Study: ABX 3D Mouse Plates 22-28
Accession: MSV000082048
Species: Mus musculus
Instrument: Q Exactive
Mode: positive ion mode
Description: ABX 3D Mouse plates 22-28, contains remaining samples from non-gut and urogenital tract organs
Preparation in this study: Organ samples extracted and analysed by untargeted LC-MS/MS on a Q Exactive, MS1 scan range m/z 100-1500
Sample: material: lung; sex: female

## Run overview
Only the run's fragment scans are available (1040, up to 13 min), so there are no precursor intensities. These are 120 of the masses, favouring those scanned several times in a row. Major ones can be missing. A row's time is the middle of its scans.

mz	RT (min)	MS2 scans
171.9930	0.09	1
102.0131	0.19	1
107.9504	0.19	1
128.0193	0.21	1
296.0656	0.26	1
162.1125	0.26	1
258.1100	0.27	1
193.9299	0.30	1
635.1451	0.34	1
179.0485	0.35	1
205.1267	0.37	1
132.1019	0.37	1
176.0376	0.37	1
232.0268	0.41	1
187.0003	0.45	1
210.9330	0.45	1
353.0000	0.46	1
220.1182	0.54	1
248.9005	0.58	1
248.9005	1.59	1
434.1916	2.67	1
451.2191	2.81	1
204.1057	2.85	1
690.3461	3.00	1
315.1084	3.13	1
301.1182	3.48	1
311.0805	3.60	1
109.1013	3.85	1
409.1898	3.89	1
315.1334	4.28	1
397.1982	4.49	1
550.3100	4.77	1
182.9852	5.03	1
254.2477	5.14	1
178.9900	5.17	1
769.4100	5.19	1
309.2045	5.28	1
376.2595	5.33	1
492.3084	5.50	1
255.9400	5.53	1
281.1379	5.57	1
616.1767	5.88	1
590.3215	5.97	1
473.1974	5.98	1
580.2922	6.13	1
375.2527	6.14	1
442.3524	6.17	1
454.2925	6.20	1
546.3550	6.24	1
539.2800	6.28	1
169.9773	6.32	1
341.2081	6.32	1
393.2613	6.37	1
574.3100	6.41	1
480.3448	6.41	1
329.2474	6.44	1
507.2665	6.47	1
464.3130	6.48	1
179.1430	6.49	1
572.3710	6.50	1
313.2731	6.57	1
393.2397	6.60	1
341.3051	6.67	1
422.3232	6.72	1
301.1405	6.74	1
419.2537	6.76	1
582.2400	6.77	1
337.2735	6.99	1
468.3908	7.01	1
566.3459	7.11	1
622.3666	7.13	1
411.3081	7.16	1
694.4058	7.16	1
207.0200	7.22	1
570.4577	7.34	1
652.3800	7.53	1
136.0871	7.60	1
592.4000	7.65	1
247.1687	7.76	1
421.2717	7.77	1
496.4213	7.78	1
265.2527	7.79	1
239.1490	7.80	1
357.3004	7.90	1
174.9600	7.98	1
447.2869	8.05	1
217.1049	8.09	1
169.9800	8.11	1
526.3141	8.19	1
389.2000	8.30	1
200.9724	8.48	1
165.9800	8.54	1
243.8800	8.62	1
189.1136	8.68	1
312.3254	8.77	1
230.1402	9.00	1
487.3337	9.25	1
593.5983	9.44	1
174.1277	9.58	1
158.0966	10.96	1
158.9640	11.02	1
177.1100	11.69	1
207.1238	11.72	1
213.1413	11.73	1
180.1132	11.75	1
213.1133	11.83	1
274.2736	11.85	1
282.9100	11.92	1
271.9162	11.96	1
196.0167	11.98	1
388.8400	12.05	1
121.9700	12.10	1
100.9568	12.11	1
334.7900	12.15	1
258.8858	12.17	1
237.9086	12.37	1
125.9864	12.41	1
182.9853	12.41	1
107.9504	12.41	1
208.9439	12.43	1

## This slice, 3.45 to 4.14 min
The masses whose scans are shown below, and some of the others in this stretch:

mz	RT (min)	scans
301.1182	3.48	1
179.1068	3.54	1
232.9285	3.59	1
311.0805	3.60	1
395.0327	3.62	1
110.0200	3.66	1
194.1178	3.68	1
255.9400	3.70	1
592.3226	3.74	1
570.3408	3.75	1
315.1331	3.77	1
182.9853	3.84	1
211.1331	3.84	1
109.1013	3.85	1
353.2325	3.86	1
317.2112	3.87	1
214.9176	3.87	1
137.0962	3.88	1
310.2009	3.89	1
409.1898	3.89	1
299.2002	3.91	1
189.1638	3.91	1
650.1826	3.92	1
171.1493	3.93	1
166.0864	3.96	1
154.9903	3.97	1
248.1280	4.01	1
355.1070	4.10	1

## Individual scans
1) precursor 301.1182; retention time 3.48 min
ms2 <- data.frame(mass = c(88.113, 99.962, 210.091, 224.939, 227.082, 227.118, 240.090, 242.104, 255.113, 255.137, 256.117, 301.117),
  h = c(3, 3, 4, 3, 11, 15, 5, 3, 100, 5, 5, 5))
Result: C16H17N2O4+; most likely C16H16N2O4 as [M+H]+. No structure assigned.
Ranked candidates for C16H16N2O4 [M+H]+: C=CC1=C(C)C(=CC2=C(C)C(=CCC(=O)O)C(=O)N2)NC1=O (in silico) (0.05); C=CC1=C(C)C(=O)NC1=CC1=C(C)C(=CCC(=O)O)C(=O)N1 (in silico) (0.05); not listed (0.90)
Peak formulas, by exact mass: 301.117 precursor; 255.113 C15H15N2O2+ (CH2O2 lost); 227.118 C14H15N2O+ (C2H2O3 lost); 227.082 C13H11N2O2+ (C3H6O2 lost); 210.091 C14H12NO+ (C2H5NO3 lost)

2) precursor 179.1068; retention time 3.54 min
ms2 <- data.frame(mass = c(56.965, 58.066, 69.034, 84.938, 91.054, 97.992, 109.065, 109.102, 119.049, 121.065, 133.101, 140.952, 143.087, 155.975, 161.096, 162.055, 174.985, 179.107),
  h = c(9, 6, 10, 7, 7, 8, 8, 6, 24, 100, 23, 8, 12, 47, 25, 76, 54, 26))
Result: Composition C11H15O2+; not identified further.
Peak formulas, by exact mass: 179.107 precursor; 161.096 C11H13O+ (H2O lost); 143.087 C11H11+ (2 H2O lost); 133.101 C10H13+ (CH2O2 lost); 121.065 C8H9O+ (C3H6O lost); 119.049 C8H7O+ (C3H8O lost); 109.102 C8H13+ (C3H2O2 lost); 109.065 C7H9O+ (C4H6O lost); 91.054 C7H7+ (C4H8O2 lost); 69.034 C4H5O+

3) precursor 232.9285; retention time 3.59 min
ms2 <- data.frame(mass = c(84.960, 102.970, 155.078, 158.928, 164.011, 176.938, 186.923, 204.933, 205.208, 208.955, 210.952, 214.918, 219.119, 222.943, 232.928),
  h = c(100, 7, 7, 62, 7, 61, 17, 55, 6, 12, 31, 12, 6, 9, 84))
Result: Likely inorganic or metal-containing ion.

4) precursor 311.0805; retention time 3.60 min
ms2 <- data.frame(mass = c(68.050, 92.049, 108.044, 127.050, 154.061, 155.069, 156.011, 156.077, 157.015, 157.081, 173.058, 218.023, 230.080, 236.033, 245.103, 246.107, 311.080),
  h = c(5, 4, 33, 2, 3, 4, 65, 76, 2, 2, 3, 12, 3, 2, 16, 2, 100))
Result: [M+H]+, C12H14N4O4S, c1(OC)cc(NS(=O)(=O)c2ccc(N)cc2)nc(OC)n1, Sulfadimethoxine [level 2] The isomer Sulfadoxine (COc1ncnc(NS(=O)(=O)c2ccc(N)cc2)c1OC) fits about as well.
Peak formulas, by exact mass: 311.080 precursor; 245.103 C12H13N4O2+ (H2O2S lost); 218.023 C6H8N3O4S+ (C6H7N lost); 156.077 C6H10N3O2+; 156.011 C6H6NO2S+; 154.061 C6H8N3O2+; 127.050 C5H7N2O2+; 108.044 C6H6NO+; 92.049 C6H6N+

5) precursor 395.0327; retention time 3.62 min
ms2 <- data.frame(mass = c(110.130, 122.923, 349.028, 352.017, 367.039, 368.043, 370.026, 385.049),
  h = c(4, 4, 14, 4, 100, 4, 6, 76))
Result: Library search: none. No formula scored well. Precursor loses CO to 367.039, CH2O2 to 349.028.

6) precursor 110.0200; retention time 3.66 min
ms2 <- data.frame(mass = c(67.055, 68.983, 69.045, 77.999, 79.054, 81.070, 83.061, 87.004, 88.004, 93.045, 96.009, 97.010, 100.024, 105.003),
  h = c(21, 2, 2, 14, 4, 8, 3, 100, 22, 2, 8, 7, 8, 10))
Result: Likely inorganic or metal-containing ion.

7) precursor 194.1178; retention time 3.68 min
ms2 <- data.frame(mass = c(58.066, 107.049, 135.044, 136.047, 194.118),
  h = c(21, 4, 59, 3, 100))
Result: [M]+ of C11H16NO2; best candidate, uncertain: (4-carboxyphenyl)methyl-trimethylazanium, C[N+](C)(C)Cc1ccc(C(=O)O)cc1.
Ranked candidates for C11H16NO2 [M]+: (4-carboxyphenyl)methyl-trimethylazanium, C[N+](C)(C)Cc1ccc(C(=O)O)cc1 (0.58); (3-carboxyphenyl)methyl-trimethylazanium, C[N+](C)(C)Cc1cccc(C(=O)O)c1 (0.06); not listed (0.36)
Peak formulas, by exact mass: 194.118 precursor; 135.044 C8H7O2+ (C3H9N lost); 107.049 C7H7O+ (C4H9NO lost); 58.066 C3H8N+

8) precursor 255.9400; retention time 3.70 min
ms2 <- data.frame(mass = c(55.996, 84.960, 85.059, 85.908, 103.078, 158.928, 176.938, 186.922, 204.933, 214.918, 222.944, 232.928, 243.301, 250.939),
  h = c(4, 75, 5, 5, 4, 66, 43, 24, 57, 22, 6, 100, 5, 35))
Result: Likely inorganic or metal-containing ion.

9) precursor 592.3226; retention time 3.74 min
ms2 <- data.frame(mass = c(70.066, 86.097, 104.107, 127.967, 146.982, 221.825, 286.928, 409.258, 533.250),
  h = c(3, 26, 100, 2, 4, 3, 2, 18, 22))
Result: Tentative composition C26H52NNaO10P+. Class: Glycerophospholipids.
Peak formulas, by exact mass: 533.250 C23H43NaO10P+ (C3H9N lost); 146.982 C2H5NaO4P+; 104.107 C5H14NO+; 86.097 C5H12N+

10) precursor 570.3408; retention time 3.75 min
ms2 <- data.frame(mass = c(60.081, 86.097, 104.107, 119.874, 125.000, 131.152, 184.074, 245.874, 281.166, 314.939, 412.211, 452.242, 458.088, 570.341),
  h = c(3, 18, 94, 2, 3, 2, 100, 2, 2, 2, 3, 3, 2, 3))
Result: A weak lead: LPC 18:1;O3, C26H52NO10P, [M+H]+.
Peak formulas, by exact mass: 570.341 precursor; 184.074 C5H15NO4P+; 104.107 C5H14NO+; 86.097 C5H12N+

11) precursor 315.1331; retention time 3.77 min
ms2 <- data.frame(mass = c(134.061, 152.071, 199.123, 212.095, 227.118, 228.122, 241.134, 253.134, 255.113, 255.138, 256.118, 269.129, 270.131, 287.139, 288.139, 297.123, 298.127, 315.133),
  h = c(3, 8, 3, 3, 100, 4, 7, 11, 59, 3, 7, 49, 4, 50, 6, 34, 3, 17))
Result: C17H19N2O4+; most likely C17H18N2O4 as [M+H]+. No structure assigned.
Ranked candidates for C17H18N2O4 [M+H]+: C=CC1=C(C)C(=O)NC1=Cc1[nH]c(C=O)c(CCC(=O)O)c1C (0.23); C=CC1=C(C)C(=Cc2[nH]c(C=O)c(CCC(=O)O)c2C)NC1=O (0.06); not listed (0.71)
Peak formulas, by exact mass: 315.133 precursor; 297.123 C17H17N2O3+ (H2O lost); 287.139 C16H19N2O3+ (CO lost); 269.129 C16H17N2O2+ (CH2O2 lost); 255.113 C15H15N2O2+ (C2H4O2 lost); 253.134 C16H17N2O+ (CH2O3 lost); 241.134 C15H17N2O+ (C2H2O3 lost); 227.118 C14H15N2O+ (C3H4O3 lost); 152.071 C8H10NO2+

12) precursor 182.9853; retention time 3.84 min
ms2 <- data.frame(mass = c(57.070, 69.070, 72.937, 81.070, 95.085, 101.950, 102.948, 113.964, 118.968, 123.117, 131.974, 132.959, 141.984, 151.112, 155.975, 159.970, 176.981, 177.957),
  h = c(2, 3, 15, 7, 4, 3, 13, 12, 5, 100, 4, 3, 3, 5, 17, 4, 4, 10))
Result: Likely inorganic or metal-containing ion.

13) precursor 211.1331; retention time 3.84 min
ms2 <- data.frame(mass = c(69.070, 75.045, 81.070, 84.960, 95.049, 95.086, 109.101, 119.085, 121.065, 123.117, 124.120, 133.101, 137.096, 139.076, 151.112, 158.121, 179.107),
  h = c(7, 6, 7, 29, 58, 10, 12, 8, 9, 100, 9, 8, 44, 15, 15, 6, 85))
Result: Composition C12H19O3+; not identified further.
Peak formulas, by exact mass: 179.107 C11H15O2+ (CH4O lost); 151.112 C10H15O+ (C2H4O2 lost); 139.076 C8H11O2+ (C4H8O lost); 137.096 C9H13O+ (C3H6O2 lost); 133.101 C10H13+ (C2H6O3 lost); 123.117 C9H15+ (C3H4O3 lost); 121.065 C8H9O+ (C4H10O2 lost); 119.085 C9H11+ (C3H8O3 lost); 109.101 C8H13+; 95.086 C7H11+; 95.049 C6H7O+; 81.070 C6H9+; 75.045 C3H7O2+; 69.070 C5H9+

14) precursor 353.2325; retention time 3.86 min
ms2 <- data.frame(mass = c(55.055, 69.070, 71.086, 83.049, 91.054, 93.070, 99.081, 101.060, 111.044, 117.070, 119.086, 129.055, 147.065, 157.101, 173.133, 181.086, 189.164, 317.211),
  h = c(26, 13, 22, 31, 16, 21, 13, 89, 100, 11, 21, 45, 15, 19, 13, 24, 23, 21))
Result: Composition C20H33O5+; not identified further.
Peak formulas, by exact mass: 317.211 C20H29O3+ (2 H2O lost); 189.164 C14H21+; 181.086 C10H13O3+; 173.133 C13H17+; 157.101 C12H13+; 147.065 C6H11O4+; 129.055 C6H9O3+; 119.086 C9H11+; 117.070 C9H9+; 111.044 C6H7O2+; 101.060 C5H9O2+; 99.081 C6H11O+; 93.070 C7H9+; 91.054 C7H7+; 83.049 C5H7O+; 71.086 C5H11+; 69.070 C5H9+; 55.055 C4H7+

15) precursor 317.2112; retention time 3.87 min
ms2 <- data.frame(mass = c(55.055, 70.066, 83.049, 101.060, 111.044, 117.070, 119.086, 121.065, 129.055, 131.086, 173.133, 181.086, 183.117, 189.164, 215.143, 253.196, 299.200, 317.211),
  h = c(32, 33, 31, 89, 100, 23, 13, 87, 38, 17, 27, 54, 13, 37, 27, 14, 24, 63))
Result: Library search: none. No formula scored well. Precursor loses H2O to 299.200, CH2O2 + H2O to 253.196. Fragments with one fitting formula: 173.133 C13H17+, 131.086 C10H11+, 129.055 C6H9O3+, 121.065 C8H9O+, 119.086 C9H11+, 117.070 C9H9+, 111.044 C6H7O2+, 101.060 C5H9O2+, 83.049 C5H7O+, 70.066 C4H8N+, 55.055 C4H7+.

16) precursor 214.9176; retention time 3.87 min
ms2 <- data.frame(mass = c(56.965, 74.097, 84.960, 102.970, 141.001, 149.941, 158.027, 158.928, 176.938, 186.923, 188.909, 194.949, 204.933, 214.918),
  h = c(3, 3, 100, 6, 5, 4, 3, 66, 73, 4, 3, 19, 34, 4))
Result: Likely inorganic or metal-containing ion.

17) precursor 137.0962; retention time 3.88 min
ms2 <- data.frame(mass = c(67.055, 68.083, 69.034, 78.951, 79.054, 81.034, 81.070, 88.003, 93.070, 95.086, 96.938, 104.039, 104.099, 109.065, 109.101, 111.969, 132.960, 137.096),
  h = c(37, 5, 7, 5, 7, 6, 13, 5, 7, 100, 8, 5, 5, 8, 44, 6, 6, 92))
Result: Composition C9H13O+; not identified further.
Ranked candidates for C9H12O [M+H]+: 4-Ethyl-2-methylphenol, CCc1ccc(O)c(C)c1 (0.05); 2-Ethyl-6-methylphenol, CCc1cccc(C)c1O (0.04); Cc1ccc(C(C)O)cc1 (0.04); 2-Ethyl-4-methylphenol, CCc1cc(C)ccc1O (0.03); not listed (0.84)
Peak formulas, by exact mass: 137.096 precursor; 109.101 C8H13+ (CO lost); 109.065 C7H9O+ (C2H4 lost); 95.086 C7H11+ (C2H2O lost); 93.070 C7H9+ (C2H4O lost); 81.070 C6H9+ (C3H4O lost); 81.034 C5H5O+ (C4H8 lost); 79.054 C6H7+ (C3H6O lost); 69.034 C4H5O+ (C5H8 lost); 67.055 C5H7+ (C4H6O lost)

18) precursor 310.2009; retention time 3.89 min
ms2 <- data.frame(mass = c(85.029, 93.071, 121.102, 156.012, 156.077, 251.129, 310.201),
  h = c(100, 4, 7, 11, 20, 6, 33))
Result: Composition C17H28NO4+; not identified further. Class: Fatty Acyls.
Peak formulas, by exact mass: 310.201 precursor; 251.129 C14H19O4+ (C3H9N lost); 121.102 C9H13+; 93.071 C7H9+; 85.029 C4H5O2+

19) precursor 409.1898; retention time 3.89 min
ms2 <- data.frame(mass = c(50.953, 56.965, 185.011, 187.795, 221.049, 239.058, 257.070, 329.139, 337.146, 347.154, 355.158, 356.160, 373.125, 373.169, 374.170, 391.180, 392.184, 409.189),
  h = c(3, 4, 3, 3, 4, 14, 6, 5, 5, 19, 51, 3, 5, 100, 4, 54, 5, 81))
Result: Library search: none. Ranked ion formulas (unconfirmed): C19H29N4O4S+ 0.16. Precursor loses H2O to 391.180, 2 H2O to 373.169, 3 H2O to 355.158.

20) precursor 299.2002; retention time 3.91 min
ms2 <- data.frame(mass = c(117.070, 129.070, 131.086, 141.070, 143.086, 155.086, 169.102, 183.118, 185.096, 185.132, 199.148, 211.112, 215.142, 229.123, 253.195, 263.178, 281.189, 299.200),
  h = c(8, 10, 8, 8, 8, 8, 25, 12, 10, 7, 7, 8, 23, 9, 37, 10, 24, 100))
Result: Composition C20H27O2+; not identified further.
Peak formulas, by exact mass: 299.200 precursor; 281.189 C20H25O+ (H2O lost); 253.195 C19H25+ (CH2O2 lost); 229.123 C15H17O2+ (C5H10 lost); 215.142 C15H19O+ (C5H8O lost); 211.112 C15H15O+ (C5H12O lost); 199.148 C15H19+; 185.132 C14H17+; 185.096 C13H13O+; 169.102 C13H13+; 155.086 C12H11+; 143.086 C11H11+; 141.070 C11H9+; 131.086 C10H11+; 129.070 C10H9+; 117.070 C9H9+

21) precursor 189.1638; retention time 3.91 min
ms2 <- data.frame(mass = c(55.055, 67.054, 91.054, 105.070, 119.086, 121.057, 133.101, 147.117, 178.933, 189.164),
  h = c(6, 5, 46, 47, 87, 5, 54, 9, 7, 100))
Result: Composition C14H21+; not identified further.
Peak formulas, by exact mass: 189.164 precursor; 147.117 C11H15+ (C3H6 lost); 133.101 C10H13+ (C4H8 lost); 119.086 C9H11+ (C5H10 lost); 105.070 C8H9+ (C6H12 lost); 91.054 C7H7+ (C7H14 lost); 67.054 C5H7+; 55.055 C4H7+

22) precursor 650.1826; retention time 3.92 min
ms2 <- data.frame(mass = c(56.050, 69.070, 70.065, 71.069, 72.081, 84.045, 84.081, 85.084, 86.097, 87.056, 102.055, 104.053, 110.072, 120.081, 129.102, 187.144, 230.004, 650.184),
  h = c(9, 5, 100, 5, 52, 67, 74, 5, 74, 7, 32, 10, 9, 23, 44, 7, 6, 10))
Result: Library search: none. Ranked ion formulas (unconfirmed): C28H32N3O15+ 0.46. Fragments with one fitting formula: 129.102 C6H13N2O+, 120.081 C8H10N+, 110.072 C5H8N3+, 102.055 C4H8NO2+, 87.056 C3H7N2O+, 86.097 C5H12N+, 84.081 C5H10N+, 84.045 C4H6NO+, 72.081 C4H10N+, 70.065 C4H8N+, 69.070 C5H9+, 56.050 C3H6N+.

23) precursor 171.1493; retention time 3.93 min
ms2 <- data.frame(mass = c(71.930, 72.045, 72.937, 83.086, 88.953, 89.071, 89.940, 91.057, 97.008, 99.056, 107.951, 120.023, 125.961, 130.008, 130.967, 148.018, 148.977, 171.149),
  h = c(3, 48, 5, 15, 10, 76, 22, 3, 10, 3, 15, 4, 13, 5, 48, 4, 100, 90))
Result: Tentative composition C9H19N2O+.

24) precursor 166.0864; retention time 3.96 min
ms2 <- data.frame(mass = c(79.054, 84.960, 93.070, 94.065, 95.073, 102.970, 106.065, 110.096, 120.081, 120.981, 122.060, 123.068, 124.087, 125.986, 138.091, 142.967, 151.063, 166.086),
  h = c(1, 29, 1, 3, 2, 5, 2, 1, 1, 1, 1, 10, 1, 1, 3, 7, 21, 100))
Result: C9H12NO2+; most likely C9H11NO2 as [M+H]+. No structure assigned.

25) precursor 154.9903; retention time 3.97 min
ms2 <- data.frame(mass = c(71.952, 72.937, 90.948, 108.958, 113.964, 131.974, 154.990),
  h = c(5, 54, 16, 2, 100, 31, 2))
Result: Likely inorganic or metal-containing ion.

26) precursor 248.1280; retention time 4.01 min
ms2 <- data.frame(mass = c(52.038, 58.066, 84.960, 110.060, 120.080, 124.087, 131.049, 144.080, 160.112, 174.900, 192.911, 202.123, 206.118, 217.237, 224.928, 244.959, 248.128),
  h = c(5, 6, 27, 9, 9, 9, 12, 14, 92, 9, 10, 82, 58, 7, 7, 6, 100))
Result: C14H18NO3+; most likely C14H17NO3 as [M+H]+. No structure assigned. Class: Carboxylic acids and derivatives.
Ranked candidates for C14H17NO3 [M+H]+: 2-(4-oxopent-2-en-2-ylamino)-3-phenylpropanoic acid, CC(=O)C=C(C)NC(Cc1ccccc1)C(=O)O (0.44); not listed (0.56)
Peak formulas, by exact mass: 248.128 precursor; 206.118 C12H16NO2+ (C2H2O lost); 202.123 C13H16NO+ (CH2O2 lost); 160.112 C11H14N+ (C3H4O3 lost); 144.080 C10H10N+; 131.049 C9H7O+; 120.080 C8H10N+; 110.060 C6H8NO+; 58.066 C3H8N+

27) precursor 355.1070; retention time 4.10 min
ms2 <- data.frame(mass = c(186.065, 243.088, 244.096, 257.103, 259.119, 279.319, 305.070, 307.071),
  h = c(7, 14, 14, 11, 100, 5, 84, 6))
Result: C14H19N4O5S+; most likely C14H18N4O5S as [M+H]+. No structure assigned.
Peak formulas, by exact mass: 305.070 C13H13N4O3S+; 259.119 C13H15N4O2+ (CH4O3S lost); 257.103 C13H13N4O2+; 244.096 C12H12N4O2+•; 243.088 C12H11N4O2+

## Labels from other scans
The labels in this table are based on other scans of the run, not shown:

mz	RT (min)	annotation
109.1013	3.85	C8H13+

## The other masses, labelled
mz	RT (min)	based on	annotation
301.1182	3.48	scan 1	probably C16H16N2O4 [M+H]+
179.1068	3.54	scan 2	C11H15O2+
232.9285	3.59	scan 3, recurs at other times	probably an inorganic or metal-containing ion (perhaps background, or a peak's tail)
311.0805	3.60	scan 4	putatively Sulfadimethoxine or an isomer, C12H14N4O4S [M+H]+, often an added standard
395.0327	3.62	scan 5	not assigned
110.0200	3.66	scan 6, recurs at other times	probably an inorganic or metal-containing ion (perhaps background, or a peak's tail)
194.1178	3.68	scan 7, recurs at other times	tentatively (4-carboxyphenyl)methyl-trimethylazanium, C11H16NO2 [M]+, usually a lab contaminant (perhaps background, or a peak's tail)
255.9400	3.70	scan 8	probably an inorganic or metal-containing ion
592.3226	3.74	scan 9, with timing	probably [M+Na]+ of the molecule that gives 570.3408 (tentatively LPC 18:1;O3)
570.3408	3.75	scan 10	tentatively LPC 18:1;O3, C26H52NO10P [M+H]+
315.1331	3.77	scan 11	probably C17H18N2O4 [M+H]+
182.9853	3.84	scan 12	probably an inorganic or metal-containing ion
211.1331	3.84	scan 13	C12H19O3+
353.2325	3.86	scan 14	C20H33O5+
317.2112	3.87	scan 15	not assigned
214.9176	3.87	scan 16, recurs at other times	probably an inorganic or metal-containing ion (perhaps background, or a peak's tail)
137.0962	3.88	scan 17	C9H13O+
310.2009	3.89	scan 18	C17H28NO4+
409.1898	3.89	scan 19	not assigned
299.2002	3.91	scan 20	C20H27O2+
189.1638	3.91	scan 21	C14H21+
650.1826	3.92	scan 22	not assigned
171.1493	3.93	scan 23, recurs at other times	tentatively C9H19N2O+ (perhaps background, or a peak's tail)
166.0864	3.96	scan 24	probably C9H11NO2 [M+H]+
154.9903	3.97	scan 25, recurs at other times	probably an inorganic or metal-containing ion (perhaps background, or a peak's tail)
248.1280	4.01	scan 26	probably C14H17NO3 [M+H]+
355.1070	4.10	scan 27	probably C14H18N4O5S [M+H]+

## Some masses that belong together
- At 3.75 min, 2 masses probably come from one molecule, tentatively LPC 18:1;O3 (C26H52NO10P): 570.3408 [M+H]+ and 592.3226 [M+Na]+.